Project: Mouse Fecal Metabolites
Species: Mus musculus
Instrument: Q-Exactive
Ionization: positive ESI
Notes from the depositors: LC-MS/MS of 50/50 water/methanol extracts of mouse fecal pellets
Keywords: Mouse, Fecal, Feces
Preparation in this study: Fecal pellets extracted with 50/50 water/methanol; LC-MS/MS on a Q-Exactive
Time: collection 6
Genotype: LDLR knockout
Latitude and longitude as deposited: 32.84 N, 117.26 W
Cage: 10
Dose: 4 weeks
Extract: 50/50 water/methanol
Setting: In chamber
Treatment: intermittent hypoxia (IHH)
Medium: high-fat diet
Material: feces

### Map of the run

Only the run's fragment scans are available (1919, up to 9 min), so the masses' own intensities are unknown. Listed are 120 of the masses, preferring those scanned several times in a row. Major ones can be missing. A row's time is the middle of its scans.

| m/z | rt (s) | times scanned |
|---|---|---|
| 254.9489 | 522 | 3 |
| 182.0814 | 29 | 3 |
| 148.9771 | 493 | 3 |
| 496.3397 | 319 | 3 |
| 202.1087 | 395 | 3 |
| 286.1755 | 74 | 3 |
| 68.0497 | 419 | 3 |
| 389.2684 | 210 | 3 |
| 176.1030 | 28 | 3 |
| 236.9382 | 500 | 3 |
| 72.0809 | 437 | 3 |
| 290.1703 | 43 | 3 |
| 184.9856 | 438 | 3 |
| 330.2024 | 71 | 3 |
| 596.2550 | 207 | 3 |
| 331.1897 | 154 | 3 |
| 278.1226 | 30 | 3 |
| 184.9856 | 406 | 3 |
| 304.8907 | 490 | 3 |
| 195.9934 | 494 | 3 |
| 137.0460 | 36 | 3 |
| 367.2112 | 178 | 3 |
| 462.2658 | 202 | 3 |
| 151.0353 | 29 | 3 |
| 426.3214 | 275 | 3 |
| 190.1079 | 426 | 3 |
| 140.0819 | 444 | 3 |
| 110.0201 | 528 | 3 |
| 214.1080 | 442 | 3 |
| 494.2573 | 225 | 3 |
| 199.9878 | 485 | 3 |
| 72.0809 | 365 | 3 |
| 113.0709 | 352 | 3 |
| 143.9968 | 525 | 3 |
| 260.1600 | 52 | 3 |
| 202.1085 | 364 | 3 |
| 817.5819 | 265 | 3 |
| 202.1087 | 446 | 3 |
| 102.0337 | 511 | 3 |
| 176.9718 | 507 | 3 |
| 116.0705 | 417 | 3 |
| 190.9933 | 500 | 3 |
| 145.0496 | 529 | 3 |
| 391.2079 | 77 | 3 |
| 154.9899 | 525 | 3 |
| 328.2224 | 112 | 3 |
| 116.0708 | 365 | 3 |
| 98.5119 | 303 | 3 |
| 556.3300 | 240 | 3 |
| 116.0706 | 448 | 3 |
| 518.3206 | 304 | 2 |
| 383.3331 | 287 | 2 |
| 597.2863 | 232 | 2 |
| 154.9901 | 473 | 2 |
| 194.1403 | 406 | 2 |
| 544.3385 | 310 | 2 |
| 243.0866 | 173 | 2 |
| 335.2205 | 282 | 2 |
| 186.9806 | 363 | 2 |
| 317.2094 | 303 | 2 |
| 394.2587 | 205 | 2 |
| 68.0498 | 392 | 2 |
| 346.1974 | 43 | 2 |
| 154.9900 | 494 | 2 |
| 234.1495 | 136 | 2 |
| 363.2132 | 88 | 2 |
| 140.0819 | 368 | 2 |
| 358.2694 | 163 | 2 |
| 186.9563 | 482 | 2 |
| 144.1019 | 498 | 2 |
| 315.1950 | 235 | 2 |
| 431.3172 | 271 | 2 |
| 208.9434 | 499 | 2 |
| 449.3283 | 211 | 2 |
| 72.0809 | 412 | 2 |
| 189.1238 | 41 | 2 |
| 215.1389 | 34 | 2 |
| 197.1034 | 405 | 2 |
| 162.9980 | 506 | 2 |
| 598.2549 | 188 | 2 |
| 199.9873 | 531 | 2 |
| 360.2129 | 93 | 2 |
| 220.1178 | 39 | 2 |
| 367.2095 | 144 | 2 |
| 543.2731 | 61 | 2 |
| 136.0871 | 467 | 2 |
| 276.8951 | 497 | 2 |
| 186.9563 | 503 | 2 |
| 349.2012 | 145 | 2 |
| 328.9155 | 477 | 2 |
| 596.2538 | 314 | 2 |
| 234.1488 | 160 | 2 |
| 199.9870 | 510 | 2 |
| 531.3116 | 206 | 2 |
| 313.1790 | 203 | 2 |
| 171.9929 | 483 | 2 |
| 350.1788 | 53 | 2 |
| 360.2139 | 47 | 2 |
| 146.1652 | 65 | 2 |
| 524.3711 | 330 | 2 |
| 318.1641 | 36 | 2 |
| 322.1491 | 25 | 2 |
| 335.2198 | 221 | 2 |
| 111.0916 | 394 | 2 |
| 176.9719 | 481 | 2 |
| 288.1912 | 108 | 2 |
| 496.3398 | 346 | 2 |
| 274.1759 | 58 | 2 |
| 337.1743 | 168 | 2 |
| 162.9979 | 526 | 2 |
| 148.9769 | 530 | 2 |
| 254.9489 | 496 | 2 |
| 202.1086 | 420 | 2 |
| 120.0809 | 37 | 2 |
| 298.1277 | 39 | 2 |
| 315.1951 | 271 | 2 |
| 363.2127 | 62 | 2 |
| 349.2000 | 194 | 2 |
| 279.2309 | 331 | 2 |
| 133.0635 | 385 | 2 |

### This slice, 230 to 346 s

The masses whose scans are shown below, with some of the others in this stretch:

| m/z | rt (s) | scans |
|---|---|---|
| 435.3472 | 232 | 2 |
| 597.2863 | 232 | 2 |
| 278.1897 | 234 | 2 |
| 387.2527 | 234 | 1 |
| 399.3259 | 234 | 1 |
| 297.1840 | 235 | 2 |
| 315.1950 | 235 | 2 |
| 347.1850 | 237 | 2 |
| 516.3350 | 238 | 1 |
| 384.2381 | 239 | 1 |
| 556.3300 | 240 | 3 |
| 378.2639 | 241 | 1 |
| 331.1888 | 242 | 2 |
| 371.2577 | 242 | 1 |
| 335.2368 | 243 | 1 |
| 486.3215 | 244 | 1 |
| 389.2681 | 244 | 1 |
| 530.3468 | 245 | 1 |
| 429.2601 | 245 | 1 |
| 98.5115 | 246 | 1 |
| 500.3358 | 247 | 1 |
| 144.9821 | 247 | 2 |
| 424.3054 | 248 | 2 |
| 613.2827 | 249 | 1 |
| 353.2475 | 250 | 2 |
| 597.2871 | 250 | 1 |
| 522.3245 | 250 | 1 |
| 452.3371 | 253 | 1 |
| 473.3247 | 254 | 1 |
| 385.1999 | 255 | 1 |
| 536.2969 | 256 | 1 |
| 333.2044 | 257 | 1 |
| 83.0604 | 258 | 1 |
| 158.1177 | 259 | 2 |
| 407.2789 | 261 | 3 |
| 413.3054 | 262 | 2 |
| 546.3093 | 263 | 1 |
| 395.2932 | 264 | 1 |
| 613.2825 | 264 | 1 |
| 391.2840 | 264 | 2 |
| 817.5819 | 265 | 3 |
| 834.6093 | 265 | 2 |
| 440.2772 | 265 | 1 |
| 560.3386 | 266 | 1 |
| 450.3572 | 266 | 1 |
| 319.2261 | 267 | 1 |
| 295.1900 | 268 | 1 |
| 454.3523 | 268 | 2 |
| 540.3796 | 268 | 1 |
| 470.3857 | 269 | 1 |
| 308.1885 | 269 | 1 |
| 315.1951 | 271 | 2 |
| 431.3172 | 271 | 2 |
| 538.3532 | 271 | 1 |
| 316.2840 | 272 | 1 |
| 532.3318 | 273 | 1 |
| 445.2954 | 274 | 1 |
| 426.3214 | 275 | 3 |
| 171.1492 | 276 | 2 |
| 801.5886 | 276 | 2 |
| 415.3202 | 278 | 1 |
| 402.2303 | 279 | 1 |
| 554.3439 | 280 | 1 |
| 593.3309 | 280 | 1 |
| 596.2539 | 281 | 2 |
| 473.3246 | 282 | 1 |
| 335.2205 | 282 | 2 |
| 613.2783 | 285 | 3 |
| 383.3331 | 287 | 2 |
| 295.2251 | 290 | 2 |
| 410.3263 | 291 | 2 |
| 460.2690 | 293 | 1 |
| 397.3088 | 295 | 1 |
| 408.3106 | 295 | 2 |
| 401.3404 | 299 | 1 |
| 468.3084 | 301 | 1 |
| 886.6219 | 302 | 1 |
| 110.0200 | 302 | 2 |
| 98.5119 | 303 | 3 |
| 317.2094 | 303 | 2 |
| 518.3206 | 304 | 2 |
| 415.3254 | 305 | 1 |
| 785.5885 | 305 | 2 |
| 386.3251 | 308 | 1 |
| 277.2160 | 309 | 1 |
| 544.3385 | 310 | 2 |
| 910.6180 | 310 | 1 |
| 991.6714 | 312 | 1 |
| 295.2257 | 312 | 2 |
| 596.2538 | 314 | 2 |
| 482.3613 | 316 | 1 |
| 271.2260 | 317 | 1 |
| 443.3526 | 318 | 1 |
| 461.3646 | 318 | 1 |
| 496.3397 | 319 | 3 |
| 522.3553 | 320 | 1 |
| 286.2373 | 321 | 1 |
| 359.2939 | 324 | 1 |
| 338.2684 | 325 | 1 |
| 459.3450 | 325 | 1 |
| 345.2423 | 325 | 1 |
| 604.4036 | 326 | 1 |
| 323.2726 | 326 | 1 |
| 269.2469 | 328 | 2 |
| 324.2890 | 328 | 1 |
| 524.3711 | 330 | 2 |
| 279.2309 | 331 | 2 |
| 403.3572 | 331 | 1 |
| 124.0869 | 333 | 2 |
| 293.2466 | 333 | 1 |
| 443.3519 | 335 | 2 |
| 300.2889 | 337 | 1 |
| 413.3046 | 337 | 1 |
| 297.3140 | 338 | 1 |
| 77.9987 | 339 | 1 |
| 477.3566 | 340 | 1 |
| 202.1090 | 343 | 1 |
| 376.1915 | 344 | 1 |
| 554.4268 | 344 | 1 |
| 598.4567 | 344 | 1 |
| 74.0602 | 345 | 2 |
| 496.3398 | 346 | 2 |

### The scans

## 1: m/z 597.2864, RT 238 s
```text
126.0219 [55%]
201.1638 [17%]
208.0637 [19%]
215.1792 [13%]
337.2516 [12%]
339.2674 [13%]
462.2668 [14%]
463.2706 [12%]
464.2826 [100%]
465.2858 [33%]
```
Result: Likely Taurochenodeoxycholic acid 3-sulfate, CC(CCC(=O)NCCS(=O)(=O)O)C1CCC2C3C(O)CC4CC(OS(=O)(=O)O)CCC4(C)C3CCC12C or a close isomer (C26H45NO9S2, [M+NH4]+). (p = 0.89).
Chance of each structure for C26H45NO9S2 [M+NH4]+: Taurochenodeoxycholic acid 3-sulfate, CC(CCC(=O)NCCS(=O)(=O)O)C1CCC2C3C(O)CC4CC(OS(=O)(=O)O)CCC4(C)C3CCC12C: 0.38 | Taurochenodeoxycholic acid 7-sulfate, CC(CCC(=O)NCCS(=O)(=O)O)C1CCC2C3C(OS(=O)(=O)O)CC4CC(O)CCC4(C)C3CCC12C: 0.12 | taurodeoxycholic acid 3-sulfate, CC(CCC(=O)NCCS(=O)(=O)O)C1CCC2C3CCC4CC(OS(=O)(=O)O)CCC4(C)C3CC(O)C12C: 0.09 | not listed: 0.41
Peaks: 464.2826 = C22H42NO9+ (C4H7NS2 lost) | 463.2706 = C23H43O7S+ (C3H6N2O2S lost) | 462.2668 = C22H40NO9+ (C4H9NS2 lost) | 339.2674 = C24H35O+ | 215.1792 = C16H23+ | 208.0637 = C7H14NO4S+ | 201.1638 = C15H21+ | 126.0219 = C2H8NO3S+

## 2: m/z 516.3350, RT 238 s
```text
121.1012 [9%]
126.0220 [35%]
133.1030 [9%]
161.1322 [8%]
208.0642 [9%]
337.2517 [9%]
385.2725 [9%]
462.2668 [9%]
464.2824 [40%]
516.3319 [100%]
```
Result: Low-mass fragments fit 161.1322 C12H17+, 121.1012 C9H13+. Ranked ion formulas (unconfirmed): C27H50NO6S+, score 0.50. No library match.

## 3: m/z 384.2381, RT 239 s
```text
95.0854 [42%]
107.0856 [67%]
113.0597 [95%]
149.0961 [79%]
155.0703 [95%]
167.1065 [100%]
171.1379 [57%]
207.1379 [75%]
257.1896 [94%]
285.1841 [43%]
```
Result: Composition C20H34NO6+; not identified further. (p = 0.96).
Peaks: 285.1841 = C19H25O2+ | 257.1896 = C18H25O+ | 207.1379 = C13H19O2+ (C7H15NO4 lost) | 171.1379 = C10H19O2+ | 167.1065 = C10H15O2+ | 155.0703 = C8H11O3+ | 149.0961 = C10H13O+ | 113.0597 = C6H9O2+ | 107.0856 = C8H11+ | 95.0854 = C7H11+

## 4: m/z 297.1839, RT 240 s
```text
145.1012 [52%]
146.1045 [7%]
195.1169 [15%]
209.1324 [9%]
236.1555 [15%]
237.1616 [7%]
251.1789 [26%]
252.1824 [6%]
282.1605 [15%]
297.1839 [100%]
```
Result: Composition C20H25O2+; not identified further. (p = 1.00).
Peaks: 297.1839 = precursor | 282.1605 = C19H22O2+• | 251.1789 = C19H23+ (CH2O2 lost) | 236.1555 = C18H20+• | 209.1324 = C16H17+ (C4H8O2 lost) | 195.1169 = C15H15+ (C5H10O2 lost) | 145.1012 = C11H13+ (C9H12O2 lost)

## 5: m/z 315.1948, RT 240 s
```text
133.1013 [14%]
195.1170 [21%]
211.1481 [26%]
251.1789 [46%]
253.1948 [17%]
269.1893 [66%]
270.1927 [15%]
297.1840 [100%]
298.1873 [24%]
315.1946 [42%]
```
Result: Composition C20H27O3+; not identified further. (p = 1.00). Likely class: Prenol lipids.
Peaks: 315.1946 = precursor | 297.1840 = C20H25O2+ (H2O lost) | 269.1893 = C19H25O+ (CH2O2 lost) | 253.1948 = C19H25+ (CH2O3 lost) | 251.1789 = C19H23+ (CH2O2 + H2O lost) | 211.1481 = C16H19+ (C4H8O3 lost) | 195.1170 = C15H15+ (C5H12O3 lost) | 133.1013 = C10H13+ (C10H14O3 lost)

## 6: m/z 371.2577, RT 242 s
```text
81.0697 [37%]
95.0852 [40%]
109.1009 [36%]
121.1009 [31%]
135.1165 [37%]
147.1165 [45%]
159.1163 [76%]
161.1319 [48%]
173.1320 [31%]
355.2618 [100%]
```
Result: Composition C24H35O3+; not identified further. (p = 0.96).
Chance of each structure for C24H38O5 [M+H-2H2O]+: CC(CCC(=O)O)C1CCC2C3C(O)C(=O)C4CC(O)CCC4(C)C3CCC12C: 0.10 | not listed: 0.90
Peaks: 173.1320 = C13H17+ (C11H18O3 lost) | 161.1319 = C12H17+ | 159.1163 = C12H15+ | 147.1165 = C11H15+ | 135.1165 = C10H15+ | 121.1009 = C9H13+ | 109.1009 = C8H13+ | 95.0852 = C7H11+ | 81.0697 = C6H9+

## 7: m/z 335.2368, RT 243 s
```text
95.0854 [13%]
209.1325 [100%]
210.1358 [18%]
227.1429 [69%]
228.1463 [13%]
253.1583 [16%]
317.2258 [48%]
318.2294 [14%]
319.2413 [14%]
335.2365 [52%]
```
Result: Best ion formula, uncertain: C24H31O+. May be an in-source fragment. (p = 0.85).
Peaks: 335.2365 = precursor | 317.2258 = C24H29+ (H2O lost) | 253.1583 = C18H21O+ (C6H10 lost) | 227.1429 = C16H19O+ (C8H12 lost) | 209.1325 = C16H17+ (C8H14O lost) | 95.0854 = C7H11+

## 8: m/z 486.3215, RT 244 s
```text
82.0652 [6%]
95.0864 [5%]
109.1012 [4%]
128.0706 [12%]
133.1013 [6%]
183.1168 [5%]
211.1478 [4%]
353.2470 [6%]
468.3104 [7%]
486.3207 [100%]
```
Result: Composition C29H44NO5+; not identified further. (p = 0.98).
Peaks: 486.3207 = precursor | 468.3104 = C29H42NO4+ (H2O lost) | 353.2470 = C24H33O2+ (C5H11NO3 lost) | 211.1478 = C16H19+ | 183.1168 = C14H15+ | 133.1013 = C10H13+ | 128.0706 = C6H10NO2+ | 109.1012 = C8H13+ | 95.0864 = C7H11+ | 82.0652 = C5H8N+

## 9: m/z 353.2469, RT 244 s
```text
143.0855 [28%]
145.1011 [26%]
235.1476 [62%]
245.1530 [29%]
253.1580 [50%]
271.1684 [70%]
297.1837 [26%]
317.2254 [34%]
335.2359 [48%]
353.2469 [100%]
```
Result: Composition C24H33O2+; not identified further. May be an in-source fragment. (p = 0.99).
Peaks: 353.2469 = precursor | 335.2359 = C24H31O+ (H2O lost) | 317.2254 = C24H29+ (2 H2O lost) | 297.1837 = C20H25O2+ (C4H8 lost) | 271.1684 = C18H23O2+ (C6H10 lost) | 253.1580 = C18H21O+ (C6H12O lost) | 245.1530 = C16H21O2+ (C8H12 lost) | 235.1476 = C18H19+ (C6H14O2 lost) | 145.1011 = C11H13+ | 143.0855 = C11H11+

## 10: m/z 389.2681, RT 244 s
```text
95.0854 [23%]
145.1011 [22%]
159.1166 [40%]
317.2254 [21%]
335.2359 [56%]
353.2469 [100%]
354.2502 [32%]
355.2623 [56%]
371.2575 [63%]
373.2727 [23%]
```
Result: Composition C24H37O4+; not identified further. (p = 1.00).
Peaks: 371.2575 = C24H35O3+ (H2O lost) | 353.2469 = C24H33O2+ (2 H2O lost) | 335.2359 = C24H31O+ (3 H2O lost) | 317.2254 = C24H29+ | 159.1166 = C12H15+ | 145.1011 = C11H13+ | 95.0854 = C7H11+

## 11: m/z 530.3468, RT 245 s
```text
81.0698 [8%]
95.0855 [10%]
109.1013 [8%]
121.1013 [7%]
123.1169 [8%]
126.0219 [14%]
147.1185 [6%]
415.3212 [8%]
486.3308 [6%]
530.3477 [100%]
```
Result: Best ion formula, uncertain: C31H48NO6+. A better scan would help confirm this. (p = 0.79).
Peaks: 530.3477 = precursor | 486.3308 = C30H46O5+• | 415.3212 = C27H43O3+ (C4H5NO3 lost) | 123.1169 = C9H15+ | 121.1013 = C9H13+ | 109.1013 = C8H13+ | 95.0855 = C7H11+ | 81.0698 = C6H9+

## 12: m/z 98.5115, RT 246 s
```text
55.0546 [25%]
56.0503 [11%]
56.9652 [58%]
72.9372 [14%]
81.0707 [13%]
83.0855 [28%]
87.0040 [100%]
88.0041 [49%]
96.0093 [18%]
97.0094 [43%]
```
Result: No formula scored well. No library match.

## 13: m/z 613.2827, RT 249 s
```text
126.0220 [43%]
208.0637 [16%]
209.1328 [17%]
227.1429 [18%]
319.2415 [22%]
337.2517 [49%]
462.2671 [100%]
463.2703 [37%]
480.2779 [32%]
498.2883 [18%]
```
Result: Tentatively 3-Sulfocholyltaurine, CC(CCC(=O)NCCS(=O)(=O)O)C1CCC2C3C(O)CC4CC(OS(=O)(=O)O)CCC4(C)C3CC(O)C12C or a related isomer (C26H45NO10S2, [M+NH4]+). (p = 0.52).
Chance of each structure for C26H45NO10S2 [M+NH4]+: 3-Sulfocholyltaurine, CC(CCC(=O)NCCS(=O)(=O)O)C1CCC2C3C(O)CC4CC(OS(=O)(=O)O)CCC4(C)C3CC(O)C12C: 0.28 | CC(CCC(=O)NCCS(=O)(=O)O)C1CCC2C3C(OS(=O)(=O)O)CC4CC(O)CCC4(C)C3CC(O)C12C: 0.14 | CC(CCC(=O)NCCS(=O)(=O)O)C1CCC2C3C(O)CC4CC(O)CCC4(C)C3CC(OS(=O)(=O)O)C12C (in silico): 0.03 | not listed: 0.55
Peaks: 498.2883 = C23H48NO6S2+ (C3HNO4 lost) | 227.1429 = C16H19O+ | 208.0637 = C7H14NO4S+ | 126.0220 = C2H8NO3S+

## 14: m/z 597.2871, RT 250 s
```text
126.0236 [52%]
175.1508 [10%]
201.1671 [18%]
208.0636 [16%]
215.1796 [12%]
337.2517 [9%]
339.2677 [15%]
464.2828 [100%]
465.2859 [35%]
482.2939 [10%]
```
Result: Likely Taurochenodeoxycholic acid 3-sulfate, CC(CCC(=O)NCCS(=O)(=O)O)C1CCC2C3C(O)CC4CC(OS(=O)(=O)O)CCC4(C)C3CCC12C or a close isomer (C26H45NO9S2, [M+NH4]+). (p = 0.89). Likely class: Steroids and steroid derivatives.
Chance of each structure for C26H45NO9S2 [M+NH4]+: Taurochenodeoxycholic acid 3-sulfate, CC(CCC(=O)NCCS(=O)(=O)O)C1CCC2C3C(O)CC4CC(OS(=O)(=O)O)CCC4(C)C3CCC12C: 0.38 | Taurochenodeoxycholic acid 7-sulfate, CC(CCC(=O)NCCS(=O)(=O)O)C1CCC2C3C(OS(=O)(=O)O)CC4CC(O)CCC4(C)C3CCC12C: 0.12 | taurodeoxycholic acid 3-sulfate, CC(CCC(=O)NCCS(=O)(=O)O)C1CCC2C3CCC4CC(OS(=O)(=O)O)CCC4(C)C3CC(O)C12C: 0.09 | not listed: 0.41
Peaks: 482.2939 = C23H48NO5S2+ (C3HNO4 lost) | 339.2677 = C24H35O+ | 215.1796 = C16H23+ | 208.0636 = C7H14NO4S+ | 201.1671 = C12H25S+ | 175.1508 = C10H23S+ | 126.0236 = C5H6N2S+•

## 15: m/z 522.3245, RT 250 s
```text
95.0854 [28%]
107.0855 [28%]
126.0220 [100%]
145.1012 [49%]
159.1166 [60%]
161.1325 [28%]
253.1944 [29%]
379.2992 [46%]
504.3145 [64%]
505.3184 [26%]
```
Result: Composition C29H48NO5S+; not identified further. (p = 0.97).
Peaks: 504.3145 = C29H46NO4S+ (H2O lost) | 379.2992 = C27H39O+ | 253.1944 = C19H25+ | 161.1325 = C12H17+ | 159.1166 = C12H15+ | 145.1012 = C11H13+ | 126.0220 = C2H8NO3S+ | 107.0855 = C8H11+ | 95.0854 = C7H11+

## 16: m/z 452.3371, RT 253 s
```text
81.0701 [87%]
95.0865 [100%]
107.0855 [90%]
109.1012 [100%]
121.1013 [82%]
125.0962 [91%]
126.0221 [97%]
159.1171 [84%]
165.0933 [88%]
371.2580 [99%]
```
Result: Best ion formula, uncertain: C26H46NO5+. (p = 0.78).
Peaks: 371.2580 = C24H35O3+ | 159.1171 = C12H15+ | 125.0962 = C8H13O+ | 121.1013 = C9H13+ | 109.1012 = C8H13+ | 107.0855 = C8H11+ | 95.0865 = C7H11+ | 81.0701 = C6H9+

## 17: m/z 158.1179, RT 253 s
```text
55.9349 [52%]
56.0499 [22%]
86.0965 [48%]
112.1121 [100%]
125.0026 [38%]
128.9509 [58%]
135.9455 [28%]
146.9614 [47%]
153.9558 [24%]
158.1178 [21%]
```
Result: Likely formula C8H15NO2 ([M+H]+, ion C8H16NO2+). Some main peaks are unassigned, so the spectrum may be mixed.

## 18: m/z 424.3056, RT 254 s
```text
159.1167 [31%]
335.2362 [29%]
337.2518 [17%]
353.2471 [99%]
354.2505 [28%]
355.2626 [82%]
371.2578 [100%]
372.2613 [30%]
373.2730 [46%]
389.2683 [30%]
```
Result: Tentatively 3-alpha-7-beta-12-keto, CC(CCC(=O)O)C1CCC2C3C(O)CC4CC(O)CCC4(C)C3CC(=O)C12C or a related isomer (C24H38O5, [M+NH4]+). (p = 0.65). Likely class: Steroids and steroid derivatives.
Chance of each structure for C24H38O5 [M+NH4]+: 3-alpha-7-beta-12-keto, CC(CCC(=O)O)C1CCC2C3C(O)CC4CC(O)CCC4(C)C3CC(=O)C12C: 0.42 | 6alpha,7alpha-Dihydroxy-3-oxo-5beta-cholan-24-oic Acid, CC(CCC(=O)O)C1CCC2C3C(O)C(O)C4CC(=O)CCC4(C)C3CCC12C: 0.11 | 6beta,12alpha-Dihydroxy-3-oxo-5beta-cholan-24-oic Acid, CC(CCC(=O)O)C1CCC2C3CC(O)C4CC(=O)CCC4(C)C3CC(O)C12C: 0.05 | CC(CCC(=O)O)C1CCC2C3CCC4CC(O)CC(=O)C4(C)C3CC(O)C12C: 0.04 | CC(CCC(=O)O)C1CCC2C3OC(=O)CC4CC(O)CCC4(C)C3CCC12C: 0.03 | not listed: 0.35
Peaks: 389.2683 = C24H37O4+ (H2O + NH3 lost) | 371.2578 = C24H35O3+ (2 H2O + NH3 lost) | 353.2471 = C24H33O2+ | 335.2362 = C24H31O+ | 159.1167 = C12H15+

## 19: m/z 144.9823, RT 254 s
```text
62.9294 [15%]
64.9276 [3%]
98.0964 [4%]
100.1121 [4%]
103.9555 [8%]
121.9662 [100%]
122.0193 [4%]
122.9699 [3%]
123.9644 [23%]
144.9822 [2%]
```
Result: Likely inorganic or metal-containing ion. (p = 0.80)

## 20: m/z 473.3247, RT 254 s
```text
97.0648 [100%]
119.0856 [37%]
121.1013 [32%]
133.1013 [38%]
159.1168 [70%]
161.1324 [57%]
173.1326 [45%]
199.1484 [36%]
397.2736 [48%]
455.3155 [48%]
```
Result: Composition C29H45O5+; not identified further. (p = 1.00).
Peaks: 455.3155 = C29H43O4+ (H2O lost) | 397.2736 = C26H37O3+ (C3H8O2 lost) | 199.1484 = C15H19+ | 173.1326 = C13H17+ | 161.1324 = C12H17+ | 159.1168 = C12H15+ | 133.1013 = C10H13+ | 121.1013 = C9H13+ | 119.0856 = C9H11+ | 97.0648 = C6H9O+

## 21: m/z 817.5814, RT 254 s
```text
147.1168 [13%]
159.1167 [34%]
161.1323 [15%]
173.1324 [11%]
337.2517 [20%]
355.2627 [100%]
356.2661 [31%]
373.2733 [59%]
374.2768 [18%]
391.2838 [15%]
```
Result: Composition C48H81O10+; not identified further. (p = 1.00).
Peaks: 391.2838 = C24H39O4+ | 373.2733 = C24H37O3+ | 355.2627 = C24H35O2+ | 337.2517 = C24H33O+ | 173.1324 = C13H17+ | 161.1323 = C12H17+ | 159.1167 = C12H15+ | 147.1168 = C11H15+

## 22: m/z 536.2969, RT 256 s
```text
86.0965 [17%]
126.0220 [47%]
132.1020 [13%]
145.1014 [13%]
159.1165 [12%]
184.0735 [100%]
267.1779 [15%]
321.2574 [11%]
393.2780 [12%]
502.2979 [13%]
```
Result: Low-mass fragments fit 159.1165 C12H15+, 145.1014 C11H13+, 86.0965 C5H12N+. No formula scored well. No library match.

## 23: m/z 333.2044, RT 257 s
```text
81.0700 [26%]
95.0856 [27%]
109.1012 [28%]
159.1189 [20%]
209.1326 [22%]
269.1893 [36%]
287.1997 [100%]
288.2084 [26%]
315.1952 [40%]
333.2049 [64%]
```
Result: Likely formula C20H28O4 ([M+H]+, ion C20H29O4+). (p = 0.95).
Peaks: 333.2049 = precursor | 315.1952 = C20H27O3+ (H2O lost) | 288.2084 = C19H28O2+• | 287.1997 = C19H27O2+ (CH2O2 lost) | 269.1893 = C19H25O+ (CH2O2 + H2O lost) | 109.1012 = C8H13+ | 95.0856 = C7H11+ | 81.0700 = C6H9+

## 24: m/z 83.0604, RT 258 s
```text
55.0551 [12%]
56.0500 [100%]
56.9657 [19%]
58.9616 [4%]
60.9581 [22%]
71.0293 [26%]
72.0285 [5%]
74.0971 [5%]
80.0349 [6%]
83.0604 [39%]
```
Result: [M+H]+ of C4H6N2; best candidate, uncertain: Fomepizole, Cc1cn[nH]c1. (p = 0.67). Likely class: Azoles.
Chance of each structure for C4H6N2 [M+H]+: Fomepizole, Cc1cn[nH]c1: 0.67 | 4-methylimidazole, Cc1cnc[nH]1: 0.07 | not listed: 0.26
Peaks: 83.0604 = precursor | 56.0500 = C3H6N+ (HCN lost)

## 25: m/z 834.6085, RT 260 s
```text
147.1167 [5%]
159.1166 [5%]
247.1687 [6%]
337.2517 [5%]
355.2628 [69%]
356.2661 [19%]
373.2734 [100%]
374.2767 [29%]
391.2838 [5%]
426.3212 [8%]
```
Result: Best ion formula, uncertain: C48H84NO10+. (p = 0.62).
Peaks: 426.3212 = C24H44NO5+ | 391.2838 = C24H39O4+ | 373.2734 = C24H37O3+ | 355.2628 = C24H35O2+ | 337.2517 = C24H33O+ | 247.1687 = C16H23O2+ | 159.1166 = C12H15+ | 147.1167 = C11H15+

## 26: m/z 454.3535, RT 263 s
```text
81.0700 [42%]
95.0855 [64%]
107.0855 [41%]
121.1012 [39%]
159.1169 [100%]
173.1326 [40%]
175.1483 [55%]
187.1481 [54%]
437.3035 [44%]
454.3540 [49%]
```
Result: Best ion formula, uncertain: C26H48NO5+. (p = 0.88).
Chance of each structure for C26H44O5 [M+NH4]+: CCC1C(O)C2C3CCC(C(C)CCC(=O)O)C3(C)CC(O)C2C2(C)CCC(O)CC12: 0.09 | CCOC(=O)CCC(C)C1CCC2C3C(O)C(O)C4CC(O)CCC4(C)C3CCC12C: 0.07 | not listed: 0.84
Peaks: 454.3540 = precursor | 187.1481 = C14H19+ | 175.1483 = C13H19+ | 173.1326 = C13H17+ | 159.1169 = C12H15+ | 121.1012 = C9H13+ | 107.0855 = C8H11+ | 95.0855 = C7H11+ | 81.0700 = C6H9+

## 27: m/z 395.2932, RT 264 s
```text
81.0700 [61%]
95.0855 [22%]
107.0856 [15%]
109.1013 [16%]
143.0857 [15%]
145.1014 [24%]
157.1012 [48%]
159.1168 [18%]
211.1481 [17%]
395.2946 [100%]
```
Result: Composition C27H39O2+; not identified further. (p = 1.00).
Peaks: 395.2946 = precursor | 211.1481 = C16H19+ (C11H20O2 lost) | 159.1168 = C12H15+ | 157.1012 = C12H13+ | 145.1014 = C11H13+ | 143.0857 = C11H11+ | 109.1013 = C8H13+ | 107.0856 = C8H11+ | 95.0855 = C7H11+ | 81.0700 = C6H9+

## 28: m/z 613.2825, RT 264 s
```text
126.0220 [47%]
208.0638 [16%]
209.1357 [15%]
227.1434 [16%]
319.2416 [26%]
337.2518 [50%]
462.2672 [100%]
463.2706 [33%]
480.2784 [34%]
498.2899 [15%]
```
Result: Tentatively 3-Sulfocholyltaurine, CC(CCC(=O)NCCS(=O)(=O)O)C1CCC2C3C(O)CC4CC(OS(=O)(=O)O)CCC4(C)C3CC(O)C12C or a related isomer (C26H45NO10S2, [M+NH4]+). (p = 0.52).
Chance of each structure for C26H45NO10S2 [M+NH4]+: 3-Sulfocholyltaurine, CC(CCC(=O)NCCS(=O)(=O)O)C1CCC2C3C(O)CC4CC(OS(=O)(=O)O)CCC4(C)C3CC(O)C12C: 0.28 | CC(CCC(=O)NCCS(=O)(=O)O)C1CCC2C3C(OS(=O)(=O)O)CC4CC(O)CCC4(C)C3CC(O)C12C: 0.14 | CC(CCC(=O)NCCS(=O)(=O)O)C1CCC2C3C(O)CC4CC(O)CCC4(C)C3CC(OS(=O)(=O)O)C12C (in silico): 0.03 | not listed: 0.55
Peaks: 498.2899 = C23H48NO6S2+ (C3HNO4 lost) | 227.1434 = C16H19O+ | 209.1357 = C13H21S+ | 208.0638 = C7H14NO4S+ | 126.0220 = C2H8NO3S+

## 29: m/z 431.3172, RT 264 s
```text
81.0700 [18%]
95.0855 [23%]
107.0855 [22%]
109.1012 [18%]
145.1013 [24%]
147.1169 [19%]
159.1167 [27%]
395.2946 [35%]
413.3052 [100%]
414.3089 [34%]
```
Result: Composition C27H43O4+; not identified further. (p = 1.00).
Peaks: 413.3052 = C27H41O3+ (H2O lost) | 395.2946 = C27H39O2+ (2 H2O lost) | 159.1167 = C12H15+ | 147.1169 = C11H15+ | 145.1013 = C11H13+ | 109.1012 = C8H13+ | 107.0855 = C8H11+ | 95.0855 = C7H11+ | 81.0700 = C6H9+

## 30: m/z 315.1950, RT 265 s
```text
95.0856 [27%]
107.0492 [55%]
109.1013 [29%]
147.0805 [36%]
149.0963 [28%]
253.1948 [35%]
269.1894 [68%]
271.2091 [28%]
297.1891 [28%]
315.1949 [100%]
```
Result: Level 3: related to the [M+H-H2O]+ ion of 7-hydroxy-1,4a-dimethyl-9-oxo-7-propan-2-yl-2,3,4,4b,5,6,10,10a-octahydrophenanthrene-1-carboxylic acid, CC(C)C1(O)C=C2C(=O)CC3C(C)(C(=O)O)CCCC3(C)C2CC1, with -H2 (-2.0157 Da). Ion formula C20H27O3+. Treat the relationship as a lead only.
Peaks: 315.1949 = precursor | 269.1894 = C19H25O+ (CH2O2 lost) | 253.1948 = C19H25+ (CH2O3 lost) | 149.0963 = C10H13O+ (C10H14O2 lost) | 147.0805 = C10H11O+ (C10H16O2 lost) | 109.1013 = C8H13+ | 95.0856 = C7H11+

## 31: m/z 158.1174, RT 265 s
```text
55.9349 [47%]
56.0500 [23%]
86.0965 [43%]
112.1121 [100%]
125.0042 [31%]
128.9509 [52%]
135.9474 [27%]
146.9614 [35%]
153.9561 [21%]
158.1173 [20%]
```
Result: Likely formula C8H15NO2 ([M+H]+, ion C8H16NO2+). Some main peaks are unassigned, so the spectrum may be mixed.

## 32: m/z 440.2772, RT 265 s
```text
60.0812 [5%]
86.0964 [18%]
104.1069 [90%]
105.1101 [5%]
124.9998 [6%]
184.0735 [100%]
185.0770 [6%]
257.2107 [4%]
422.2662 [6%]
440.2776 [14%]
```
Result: Lipid: LPC 12:0 (C20H42NO7P, [M+H]+).
Peaks: 440.2776 = precursor | 422.2662 = C20H41NO6P+ (H2O lost) | 184.0735 = C5H15NO4P+ | 124.9998 = C2H6O4P+ | 104.1069 = C5H14NO+ | 86.0964 = C5H12N+ | 60.0812 = C3H10N+

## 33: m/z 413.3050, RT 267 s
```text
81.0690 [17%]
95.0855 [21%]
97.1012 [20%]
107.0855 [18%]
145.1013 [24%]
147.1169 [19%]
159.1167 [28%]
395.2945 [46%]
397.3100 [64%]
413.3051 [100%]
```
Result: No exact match. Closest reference: Latimerol, CC(CCCC(CO)CO)C1CCC2C3C(O)CC4CC(O)CCC4(C)C3CC(O)C12C ([M+H-2H2O]+ 417.3363), shifted by -4.0313 (-H4). That gives C27H41O3+. The scaffold is a hypothesis.
Peaks: 413.3051 = precursor | 395.2945 = C27H39O2+ (H2O lost) | 159.1167 = C12H15+ | 147.1169 = C11H15+ | 145.1013 = C11H13+ | 107.0855 = C8H11+ | 95.0855 = C7H11+

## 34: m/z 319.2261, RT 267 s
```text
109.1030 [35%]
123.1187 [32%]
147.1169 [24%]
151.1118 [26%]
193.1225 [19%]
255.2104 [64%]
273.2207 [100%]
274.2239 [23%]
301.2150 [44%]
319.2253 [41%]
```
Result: Composition C20H31O3+; not identified further. (p = 1.00).
Peaks: 319.2253 = precursor | 301.2150 = C20H29O2+ (H2O lost) | 273.2207 = C19H29O+ (CH2O2 lost) | 255.2104 = C19H27+ (CH2O2 + H2O lost) | 193.1225 = C12H17O2+ (C8H14O lost) | 151.1118 = C10H15O+ (C10H16O2 lost) | 147.1169 = C11H15+ (C9H16O3 lost)

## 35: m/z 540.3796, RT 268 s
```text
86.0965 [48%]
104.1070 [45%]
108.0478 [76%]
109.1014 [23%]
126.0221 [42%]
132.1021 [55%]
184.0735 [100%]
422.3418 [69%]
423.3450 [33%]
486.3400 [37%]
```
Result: Low-mass fragments fit 109.1014 C8H13+, 104.1070 C5H14NO+, 86.0965 C5H12N+. Commonly read as 104.1070 (choline), though other structures fit. No formula scored well. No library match.

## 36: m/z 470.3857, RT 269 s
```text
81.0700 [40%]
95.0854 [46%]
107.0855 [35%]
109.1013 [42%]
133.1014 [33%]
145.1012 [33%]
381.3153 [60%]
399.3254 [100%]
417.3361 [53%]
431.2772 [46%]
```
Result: Likely formula C27H48O5 ([M+NH4]+, ion C27H52NO5+). A better scan would help confirm this. (p = 0.92).
Chance of each structure for C27H48O5 [M+NH4]+: 5beta-Bufol, CC(CCCC(C)(O)CO)C1CCC2C3C(O)CC4CC(O)CCC4(C)C3CC(O)C12C: 0.07 | 5b-Cholestane-3a,7a,12a,24,25-pentol, CC(CCC(O)C(C)(C)O)C1CCC2C3C(O)CC4CC(O)CCC4(C)C3CC(O)C12C: 0.05 | 5beta-cholestane-3alpha,7alpha,12alpha,24,26-pentol, CC(CO)C(O)CCC(C)C1CCC2C3C(O)CC4CC(O)CCC4(C)C3CC(O)C12C: 0.03 | not listed: 0.85
Peaks: 417.3361 = C27H45O3+ (2 H2O + NH3 lost) | 399.3254 = C27H43O2+ | 381.3153 = C27H41O+ | 145.1012 = C11H13+ | 133.1014 = C10H13+ | 109.1013 = C8H13+ | 107.0855 = C8H11+ | 95.0854 = C7H11+ | 81.0700 = C6H9+

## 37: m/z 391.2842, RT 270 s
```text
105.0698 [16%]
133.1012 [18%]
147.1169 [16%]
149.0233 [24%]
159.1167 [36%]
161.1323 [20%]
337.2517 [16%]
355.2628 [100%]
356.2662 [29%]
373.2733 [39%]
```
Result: Likely cholic acid, CC(CCC(=O)O)C1CCC2C3C(O)CC4CC(O)CCC4(C)C3CC(O)C12C or a close isomer (C24H40O5, [M+H-H2O]+). (p = 0.74).
Chance of each structure: cholic acid, CC(CCC(=O)O)C1CCC2C3C(O)CC4CC(O)CCC4(C)C3CC(O)C12C as [M+H-H2O]+: 0.35 | CC(CCC(=O)O)C1CCC2C3CCC4CC(O)CCC4(C)C34OC4CC12C as [M+H]+: 0.04 | 3beta-Hydroxy-11-oxo-5beta-cholan-24-oic Acid, CC(CCC(=O)O)C1CCC2C3CCC4CC(O)CCC4(C)C3C(=O)CC12C as [M+H]+: 0.04 | CC(CCC(=O)O)C1CCC2C3C(O)CC4CC(O)CCC4(C)C3C(O)CC12C as [M+H-H2O]+: 0.04 | 3alpha,12alpha,15alpha-Trihydroxy-5beta-cholan-24-oic Acid, CC(CCC(=O)O)C1CC(O)C2C3CCC4CC(O)CCC4(C)C3CC(O)C12C as [M+H-H2O]+: 0.04 | not listed: 0.49
Peaks: 373.2733 = C24H37O3+ (H2O lost) | 355.2628 = C24H35O2+ (2 H2O lost) | 337.2517 = C24H33O+ (3 H2O lost) | 161.1323 = C12H17+ | 159.1167 = C12H15+ | 149.0233 = C8H5O3+ | 147.1169 = C11H15+ | 133.1012 = C10H13+ | 105.0698 = C8H9+

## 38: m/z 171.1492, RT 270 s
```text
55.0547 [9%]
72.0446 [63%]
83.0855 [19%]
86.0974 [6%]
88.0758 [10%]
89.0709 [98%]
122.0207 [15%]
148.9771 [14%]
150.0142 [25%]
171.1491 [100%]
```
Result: [M+H]+ of C9H18N2O; best candidate, uncertain: 3-Cyclohexyl-1,1-dimethylurea, CN(C)C(=O)NC1CCCCC1. (p = 0.62).
Chance of each structure for C9H18N2O [M+H]+: 3-Cyclohexyl-1,1-dimethylurea, CN(C)C(=O)NC1CCCCC1: 0.62 | not listed: 0.38
Peaks: 171.1491 = precursor | 89.0709 = C3H9N2O+ (C6H10 lost) | 88.0758 = C4H10NO+ (C5H9N lost) | 86.0974 = C5H12N+ (C4H7NO lost) | 83.0855 = C6H11+ (C3H8N2O lost) | 72.0446 = C3H6NO+ (C6H13N lost) | 55.0547 = C4H7+ (C5H12N2O lost)

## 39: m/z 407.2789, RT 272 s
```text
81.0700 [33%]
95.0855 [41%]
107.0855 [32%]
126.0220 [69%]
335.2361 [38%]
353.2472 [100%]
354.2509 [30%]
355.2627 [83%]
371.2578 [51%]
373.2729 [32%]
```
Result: Likely formula C24H38O5 ([M+H]+, ion C24H39O5+). (p = 0.86).
Chance of each structure for C24H38O5 [M+H]+: 3-Dehydrocholic acid, CC(CCC(=O)O)C1CCC2C3C(O)CC4CC(=O)CCC4(C)C3CC(O)C12C: 0.18 | 6alpha,7alpha-Dihydroxy-3-oxo-5beta-cholan-24-oic Acid, CC(CCC(=O)O)C1CCC2C3C(O)C(O)C4CC(=O)CCC4(C)C3CCC12C: 0.08 | CC(CCC(=O)O)C1CCC2C3C(O)CC4CC(O)CCC4(C)C3C(=O)CC12C: 0.04 | CC(CCC(=O)O)C1CC(=O)C2C3CCC4CC(O)CCC4(C)C3CC(O)C12C: 0.03 | not listed: 0.67
Peaks: 371.2578 = C24H35O3+ (2 H2O lost) | 353.2472 = C24H33O2+ (3 H2O lost) | 335.2361 = C24H31O+ | 107.0855 = C8H11+ | 95.0855 = C7H11+ | 81.0700 = C6H9+

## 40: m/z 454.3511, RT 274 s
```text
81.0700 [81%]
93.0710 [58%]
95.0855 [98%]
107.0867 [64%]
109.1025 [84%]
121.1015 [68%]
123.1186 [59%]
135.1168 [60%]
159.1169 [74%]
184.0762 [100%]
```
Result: Low-mass fragments fit 159.1169 C12H15+, 135.1168 C10H15+, 121.1015 C9H13+, 95.0855 C7H11+, 93.0710 C7H9+, 81.0700 C6H9+. No formula scored well. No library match.

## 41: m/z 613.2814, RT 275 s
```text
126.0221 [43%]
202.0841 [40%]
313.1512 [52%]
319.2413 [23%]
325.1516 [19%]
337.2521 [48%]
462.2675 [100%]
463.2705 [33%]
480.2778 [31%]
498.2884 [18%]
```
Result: Tentatively 3-Sulfocholyltaurine, CC(CCC(=O)NCCS(=O)(=O)O)C1CCC2C3C(O)CC4CC(OS(=O)(=O)O)CCC4(C)C3CC(O)C12C or a related isomer (C26H45NO10S2, [M+NH4]+). (p = 0.51).
Chance of each structure for C26H45NO10S2 [M+NH4]+: 3-Sulfocholyltaurine, CC(CCC(=O)NCCS(=O)(=O)O)C1CCC2C3C(O)CC4CC(OS(=O)(=O)O)CCC4(C)C3CC(O)C12C: 0.16 | CC(CCC(=O)NCCS(=O)(=O)O)C1CCC2C3C(OS(=O)(=O)O)CC4CC(O)CCC4(C)C3CC(O)C12C: 0.04 | not listed: 0.80
Peaks: 498.2884 = C23H48NO6S2+ (C3HNO4 lost) | 126.0221 = C2H8NO3S+

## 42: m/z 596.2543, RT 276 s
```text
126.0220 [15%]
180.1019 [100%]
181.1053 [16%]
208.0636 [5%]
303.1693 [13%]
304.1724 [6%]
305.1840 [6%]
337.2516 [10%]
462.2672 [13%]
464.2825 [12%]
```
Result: Best ion formula, uncertain: C26H46NO10S2+. (p = 0.53).
Peaks: 464.2825 = C22H42NO9+ (C4H4OS2 lost) | 337.2516 = C24H33O+ | 208.0636 = C7H14NO4S+ | 180.1019 = C10H14NO2+ | 126.0220 = C2H8NO3S+

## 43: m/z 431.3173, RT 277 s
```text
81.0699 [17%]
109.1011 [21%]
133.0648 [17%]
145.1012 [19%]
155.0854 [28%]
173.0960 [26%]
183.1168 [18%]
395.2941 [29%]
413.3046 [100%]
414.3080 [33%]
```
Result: Composition C27H43O4+; not identified further. A better scan would help confirm this. (p = 0.91).
Peaks: 413.3046 = C27H41O3+ (H2O lost) | 395.2941 = C27H39O2+ (2 H2O lost) | 183.1168 = C14H15+ | 173.0960 = C12H13O+ | 155.0854 = C12H11+ | 145.1012 = C11H13+ | 133.0648 = C9H9O+ | 109.1011 = C8H13+ | 81.0699 = C6H9+

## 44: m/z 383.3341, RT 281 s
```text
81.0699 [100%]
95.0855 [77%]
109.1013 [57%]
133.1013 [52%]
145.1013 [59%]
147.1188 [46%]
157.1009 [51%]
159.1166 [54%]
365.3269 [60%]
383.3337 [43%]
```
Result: Low-mass fragments fit 159.1166 C12H15+, 157.1009 C12H13+, 145.1013 C11H13+, 133.1013 C10H13+, 109.1013 C8H13+, 95.0855 C7H11+, 81.0699 C6H9+. No formula scored well. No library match.

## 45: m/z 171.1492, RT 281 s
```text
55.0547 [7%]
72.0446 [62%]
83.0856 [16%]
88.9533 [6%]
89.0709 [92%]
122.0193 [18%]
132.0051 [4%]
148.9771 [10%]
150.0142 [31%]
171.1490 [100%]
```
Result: [M+H]+ of C9H18N2O; best candidate, uncertain: 3-Cyclohexyl-1,1-dimethylurea, CN(C)C(=O)NC1CCCCC1. (p = 0.63).
Chance of each structure for C9H18N2O [M+H]+: 3-Cyclohexyl-1,1-dimethylurea, CN(C)C(=O)NC1CCCCC1: 0.63 | not listed: 0.37
Peaks: 171.1490 = precursor | 89.0709 = C3H9N2O+ (C6H10 lost) | 83.0856 = C6H11+ (C3H8N2O lost) | 72.0446 = C3H6NO+ (C6H13N lost) | 55.0547 = C4H7+ (C5H12N2O lost)

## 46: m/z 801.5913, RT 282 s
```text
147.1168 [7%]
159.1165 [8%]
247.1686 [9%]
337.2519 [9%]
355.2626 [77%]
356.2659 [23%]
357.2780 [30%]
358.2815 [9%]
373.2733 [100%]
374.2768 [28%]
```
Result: Low-mass fragments fit 159.1165 C12H15+, 147.1168 C11H15+. No formula scored well. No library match.

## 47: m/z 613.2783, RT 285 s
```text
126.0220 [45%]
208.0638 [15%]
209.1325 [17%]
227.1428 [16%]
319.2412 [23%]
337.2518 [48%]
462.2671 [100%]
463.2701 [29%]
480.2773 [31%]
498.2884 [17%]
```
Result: Tentatively 3-Sulfocholyltaurine, CC(CCC(=O)NCCS(=O)(=O)O)C1CCC2C3C(O)CC4CC(OS(=O)(=O)O)CCC4(C)C3CC(O)C12C or a related isomer (C26H45NO10S2, [M+NH4]+). (p = 0.52). Likely class: Steroids and steroid derivatives.
Chance of each structure for C26H45NO10S2 [M+NH4]+: 3-Sulfocholyltaurine, CC(CCC(=O)NCCS(=O)(=O)O)C1CCC2C3C(O)CC4CC(OS(=O)(=O)O)CCC4(C)C3CC(O)C12C: 0.28 | CC(CCC(=O)NCCS(=O)(=O)O)C1CCC2C3C(OS(=O)(=O)O)CC4CC(O)CCC4(C)C3CC(O)C12C: 0.14 | CC(CCC(=O)NCCS(=O)(=O)O)C1CCC2C3C(O)CC4CC(O)CCC4(C)C3CC(OS(=O)(=O)O)C12C (in silico): 0.03 | not listed: 0.55
Peaks: 498.2884 = C23H48NO6S2+ (C3HNO4 lost) | 480.2773 = C22H42NO10+ (C4H7NS2 lost) | 227.1428 = C16H19O+ | 208.0638 = C7H14NO4S+ | 126.0220 = C2H8NO3S+

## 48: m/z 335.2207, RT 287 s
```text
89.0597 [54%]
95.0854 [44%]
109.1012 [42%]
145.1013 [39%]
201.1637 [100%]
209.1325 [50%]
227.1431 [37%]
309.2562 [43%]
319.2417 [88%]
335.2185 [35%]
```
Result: Composition C20H31O4+; not identified further. A better scan would help confirm this. (p = 0.94).
Peaks: 335.2185 = precursor | 201.1637 = C15H21+ (C5H10O4 lost) | 145.1013 = C11H13+ (C9H18O4 lost) | 109.1012 = C8H13+ | 95.0854 = C7H11+

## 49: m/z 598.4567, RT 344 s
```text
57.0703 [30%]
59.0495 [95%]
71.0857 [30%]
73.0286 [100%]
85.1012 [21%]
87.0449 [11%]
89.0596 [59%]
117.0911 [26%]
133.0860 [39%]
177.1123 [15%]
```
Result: Likely formula C30H60O10 ([M+NH4]+, ion C30H64NO10+). A better scan would help confirm this. (p = 0.78).
Peaks: 177.1123 = C8H17O4+ | 133.0860 = C6H13O3+ | 117.0911 = C6H13O2+ | 89.0596 = C4H9O2+ | 87.0449 = C4H7O2+ | 85.1012 = C6H13+ | 73.0286 = C3H5O2+ | 71.0857 = C5H11+ | 59.0495 = C3H7O+ | 57.0703 = C4H9+

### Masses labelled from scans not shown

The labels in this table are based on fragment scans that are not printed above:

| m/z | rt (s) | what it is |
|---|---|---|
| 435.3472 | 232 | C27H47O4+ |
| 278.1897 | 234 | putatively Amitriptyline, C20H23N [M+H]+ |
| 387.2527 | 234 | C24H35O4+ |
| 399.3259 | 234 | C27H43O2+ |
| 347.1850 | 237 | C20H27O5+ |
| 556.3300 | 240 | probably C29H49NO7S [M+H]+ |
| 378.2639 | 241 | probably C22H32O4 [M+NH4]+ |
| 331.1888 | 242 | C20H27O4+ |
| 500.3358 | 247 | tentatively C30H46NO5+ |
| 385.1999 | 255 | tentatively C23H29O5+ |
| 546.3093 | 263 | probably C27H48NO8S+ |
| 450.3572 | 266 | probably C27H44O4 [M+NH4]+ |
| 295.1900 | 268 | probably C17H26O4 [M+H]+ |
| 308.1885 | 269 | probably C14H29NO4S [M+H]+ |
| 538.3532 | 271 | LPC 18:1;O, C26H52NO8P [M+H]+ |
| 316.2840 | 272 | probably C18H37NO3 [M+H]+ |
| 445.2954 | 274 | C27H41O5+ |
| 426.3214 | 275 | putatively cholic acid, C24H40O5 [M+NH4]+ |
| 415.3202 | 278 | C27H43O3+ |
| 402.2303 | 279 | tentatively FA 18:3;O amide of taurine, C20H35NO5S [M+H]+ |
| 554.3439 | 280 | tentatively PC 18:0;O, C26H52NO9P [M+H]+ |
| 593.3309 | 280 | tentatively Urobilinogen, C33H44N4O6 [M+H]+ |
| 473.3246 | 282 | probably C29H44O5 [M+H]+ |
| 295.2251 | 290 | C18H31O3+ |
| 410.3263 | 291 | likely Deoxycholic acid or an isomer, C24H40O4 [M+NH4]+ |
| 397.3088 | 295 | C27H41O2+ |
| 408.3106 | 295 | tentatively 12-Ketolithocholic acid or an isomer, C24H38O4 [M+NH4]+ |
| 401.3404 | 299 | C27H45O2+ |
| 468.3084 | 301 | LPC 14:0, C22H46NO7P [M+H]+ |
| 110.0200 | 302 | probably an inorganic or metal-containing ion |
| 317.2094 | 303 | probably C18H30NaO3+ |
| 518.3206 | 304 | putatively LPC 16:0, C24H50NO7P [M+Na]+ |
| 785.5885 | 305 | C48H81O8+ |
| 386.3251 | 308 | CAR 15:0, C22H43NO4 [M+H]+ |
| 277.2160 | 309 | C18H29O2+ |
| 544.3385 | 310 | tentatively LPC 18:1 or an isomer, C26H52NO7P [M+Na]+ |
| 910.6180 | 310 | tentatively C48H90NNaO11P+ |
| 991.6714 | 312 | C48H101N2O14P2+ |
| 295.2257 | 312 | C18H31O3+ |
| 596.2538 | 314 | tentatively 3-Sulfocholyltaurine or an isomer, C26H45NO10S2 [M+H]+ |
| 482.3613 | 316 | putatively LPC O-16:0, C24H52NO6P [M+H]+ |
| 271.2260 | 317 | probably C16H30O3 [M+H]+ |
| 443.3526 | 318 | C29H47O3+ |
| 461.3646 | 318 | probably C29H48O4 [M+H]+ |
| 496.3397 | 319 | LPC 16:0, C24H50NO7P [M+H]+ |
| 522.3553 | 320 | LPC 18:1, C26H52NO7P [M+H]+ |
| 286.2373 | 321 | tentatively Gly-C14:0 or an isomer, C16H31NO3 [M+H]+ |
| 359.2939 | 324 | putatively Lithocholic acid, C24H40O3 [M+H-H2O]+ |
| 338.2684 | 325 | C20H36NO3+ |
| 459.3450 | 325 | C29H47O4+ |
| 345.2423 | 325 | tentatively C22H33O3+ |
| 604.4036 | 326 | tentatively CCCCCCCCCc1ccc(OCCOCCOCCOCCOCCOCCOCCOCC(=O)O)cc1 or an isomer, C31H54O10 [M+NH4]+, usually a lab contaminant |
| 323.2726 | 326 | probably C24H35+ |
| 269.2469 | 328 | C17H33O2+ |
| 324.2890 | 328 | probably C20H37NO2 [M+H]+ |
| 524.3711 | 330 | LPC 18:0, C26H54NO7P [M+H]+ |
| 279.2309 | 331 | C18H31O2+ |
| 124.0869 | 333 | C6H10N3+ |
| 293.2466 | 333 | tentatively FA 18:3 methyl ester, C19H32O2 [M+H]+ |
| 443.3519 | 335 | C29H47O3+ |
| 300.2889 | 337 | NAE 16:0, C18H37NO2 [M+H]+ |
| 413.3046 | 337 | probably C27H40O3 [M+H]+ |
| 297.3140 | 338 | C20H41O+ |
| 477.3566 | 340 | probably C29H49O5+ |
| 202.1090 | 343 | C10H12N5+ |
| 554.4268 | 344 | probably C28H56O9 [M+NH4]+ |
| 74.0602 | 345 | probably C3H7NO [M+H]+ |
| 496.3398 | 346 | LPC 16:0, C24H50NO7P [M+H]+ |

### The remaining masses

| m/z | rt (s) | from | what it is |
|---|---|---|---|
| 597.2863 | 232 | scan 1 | likely Taurochenodeoxycholic acid 3-sulfate or an isomer, C26H45NO9S2 [M+NH4]+ |
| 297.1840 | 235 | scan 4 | C20H25O2+ |
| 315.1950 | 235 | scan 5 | C20H27O3+ |
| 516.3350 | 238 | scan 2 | not assigned |
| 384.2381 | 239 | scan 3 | C20H34NO6+ |
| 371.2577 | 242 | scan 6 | C24H35O3+ |
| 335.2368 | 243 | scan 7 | tentatively C24H31O+ |
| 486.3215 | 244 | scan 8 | C29H44NO5+ |
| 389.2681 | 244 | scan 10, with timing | probably [M+H-H2O]+ of the molecule that gives 424.3054 (tentatively 3-alpha-7-beta-12-keto or an isomer) |
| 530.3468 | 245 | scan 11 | tentatively C31H48NO6+ |
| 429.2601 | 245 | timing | probably [M+Na]+ of the molecule that gives 424.3054 (tentatively 3-alpha-7-beta-12-keto or an isomer) |
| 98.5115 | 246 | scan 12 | not assigned |
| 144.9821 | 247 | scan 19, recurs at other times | probably an inorganic or metal-containing ion (perhaps background, or a peak's tail) |
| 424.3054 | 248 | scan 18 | tentatively 3-alpha-7-beta-12-keto or an isomer, C24H38O5 [M+NH4]+ |
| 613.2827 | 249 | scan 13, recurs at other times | tentatively 3-Sulfocholyltaurine or an isomer, C26H45NO10S2 [M+NH4]+ (perhaps background, or a peak's tail) |
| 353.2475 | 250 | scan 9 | C24H33O2+ |
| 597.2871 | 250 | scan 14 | likely Taurochenodeoxycholic acid 3-sulfate or an isomer, C26H45NO9S2 [M+NH4]+ |
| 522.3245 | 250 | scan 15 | C29H48NO5S+ |
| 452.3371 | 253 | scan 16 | tentatively C26H46NO5+ |
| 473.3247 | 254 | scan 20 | C29H45O5+ |
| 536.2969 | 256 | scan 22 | not assigned |
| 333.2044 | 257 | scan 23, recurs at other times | probably C20H28O4 [M+H]+ (perhaps background, or a peak's tail) |
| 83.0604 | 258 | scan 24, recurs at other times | tentatively Fomepizole, C4H6N2 [M+H]+ (perhaps background, or a peak's tail) |
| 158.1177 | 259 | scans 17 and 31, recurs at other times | probably C8H15NO2 [M+H]+ (the spectrum may be mixed) (perhaps background, or a peak's tail) |
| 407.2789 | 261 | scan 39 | probably C24H38O5 [M+H]+ |
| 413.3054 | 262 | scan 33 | C27H41O3+ |
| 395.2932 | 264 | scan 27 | C27H39O2+ |
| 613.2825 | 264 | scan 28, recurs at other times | tentatively 3-Sulfocholyltaurine or an isomer, C26H45NO10S2 [M+NH4]+ (perhaps background, or a peak's tail) |
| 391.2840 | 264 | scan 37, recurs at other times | likely cholic acid or an isomer, C24H40O5 [M+H-H2O]+ (perhaps background, or a peak's tail) |
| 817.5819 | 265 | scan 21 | C48H81O10+ |
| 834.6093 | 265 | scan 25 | tentatively C48H84NO10+ |
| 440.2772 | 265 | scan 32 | LPC 12:0, C20H42NO7P [M+H]+ |
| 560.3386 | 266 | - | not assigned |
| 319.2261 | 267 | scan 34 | C20H31O3+ |
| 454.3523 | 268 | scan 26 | tentatively C26H48NO5+ |
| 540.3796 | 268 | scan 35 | not assigned |
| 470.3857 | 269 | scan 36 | probably C27H48O5 [M+NH4]+ |
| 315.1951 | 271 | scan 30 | C20H27O3+ |
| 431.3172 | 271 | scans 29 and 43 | C27H43O4+ |
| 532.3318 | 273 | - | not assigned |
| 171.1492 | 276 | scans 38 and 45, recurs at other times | tentatively 3-Cyclohexyl-1,1-dimethylurea, C9H18N2O [M+H]+ (perhaps background, or a peak's tail) |
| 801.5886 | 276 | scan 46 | not assigned |
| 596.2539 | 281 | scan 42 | tentatively C26H46NO10S2+ |
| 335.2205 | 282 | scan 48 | probably C20H31O4+ |
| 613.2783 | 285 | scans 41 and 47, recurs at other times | tentatively 3-Sulfocholyltaurine or an isomer, C26H45NO10S2 [M+NH4]+ (perhaps background, or a peak's tail) |
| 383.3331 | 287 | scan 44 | not assigned |
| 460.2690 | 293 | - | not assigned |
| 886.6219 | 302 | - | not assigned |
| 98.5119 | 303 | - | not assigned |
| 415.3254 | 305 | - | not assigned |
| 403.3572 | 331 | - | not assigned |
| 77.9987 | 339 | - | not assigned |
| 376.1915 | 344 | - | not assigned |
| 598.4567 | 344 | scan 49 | probably C30H60O10 [M+NH4]+ |

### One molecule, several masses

- At 248 s, 3 masses probably come from one molecule, tentatively 3-alpha-7-beta-12-keto or an isomer (C24H38O5): 424.3054 [M+NH4]+, 429.2601 [M+Na]+ and 389.2681 [M+H-H2O]+.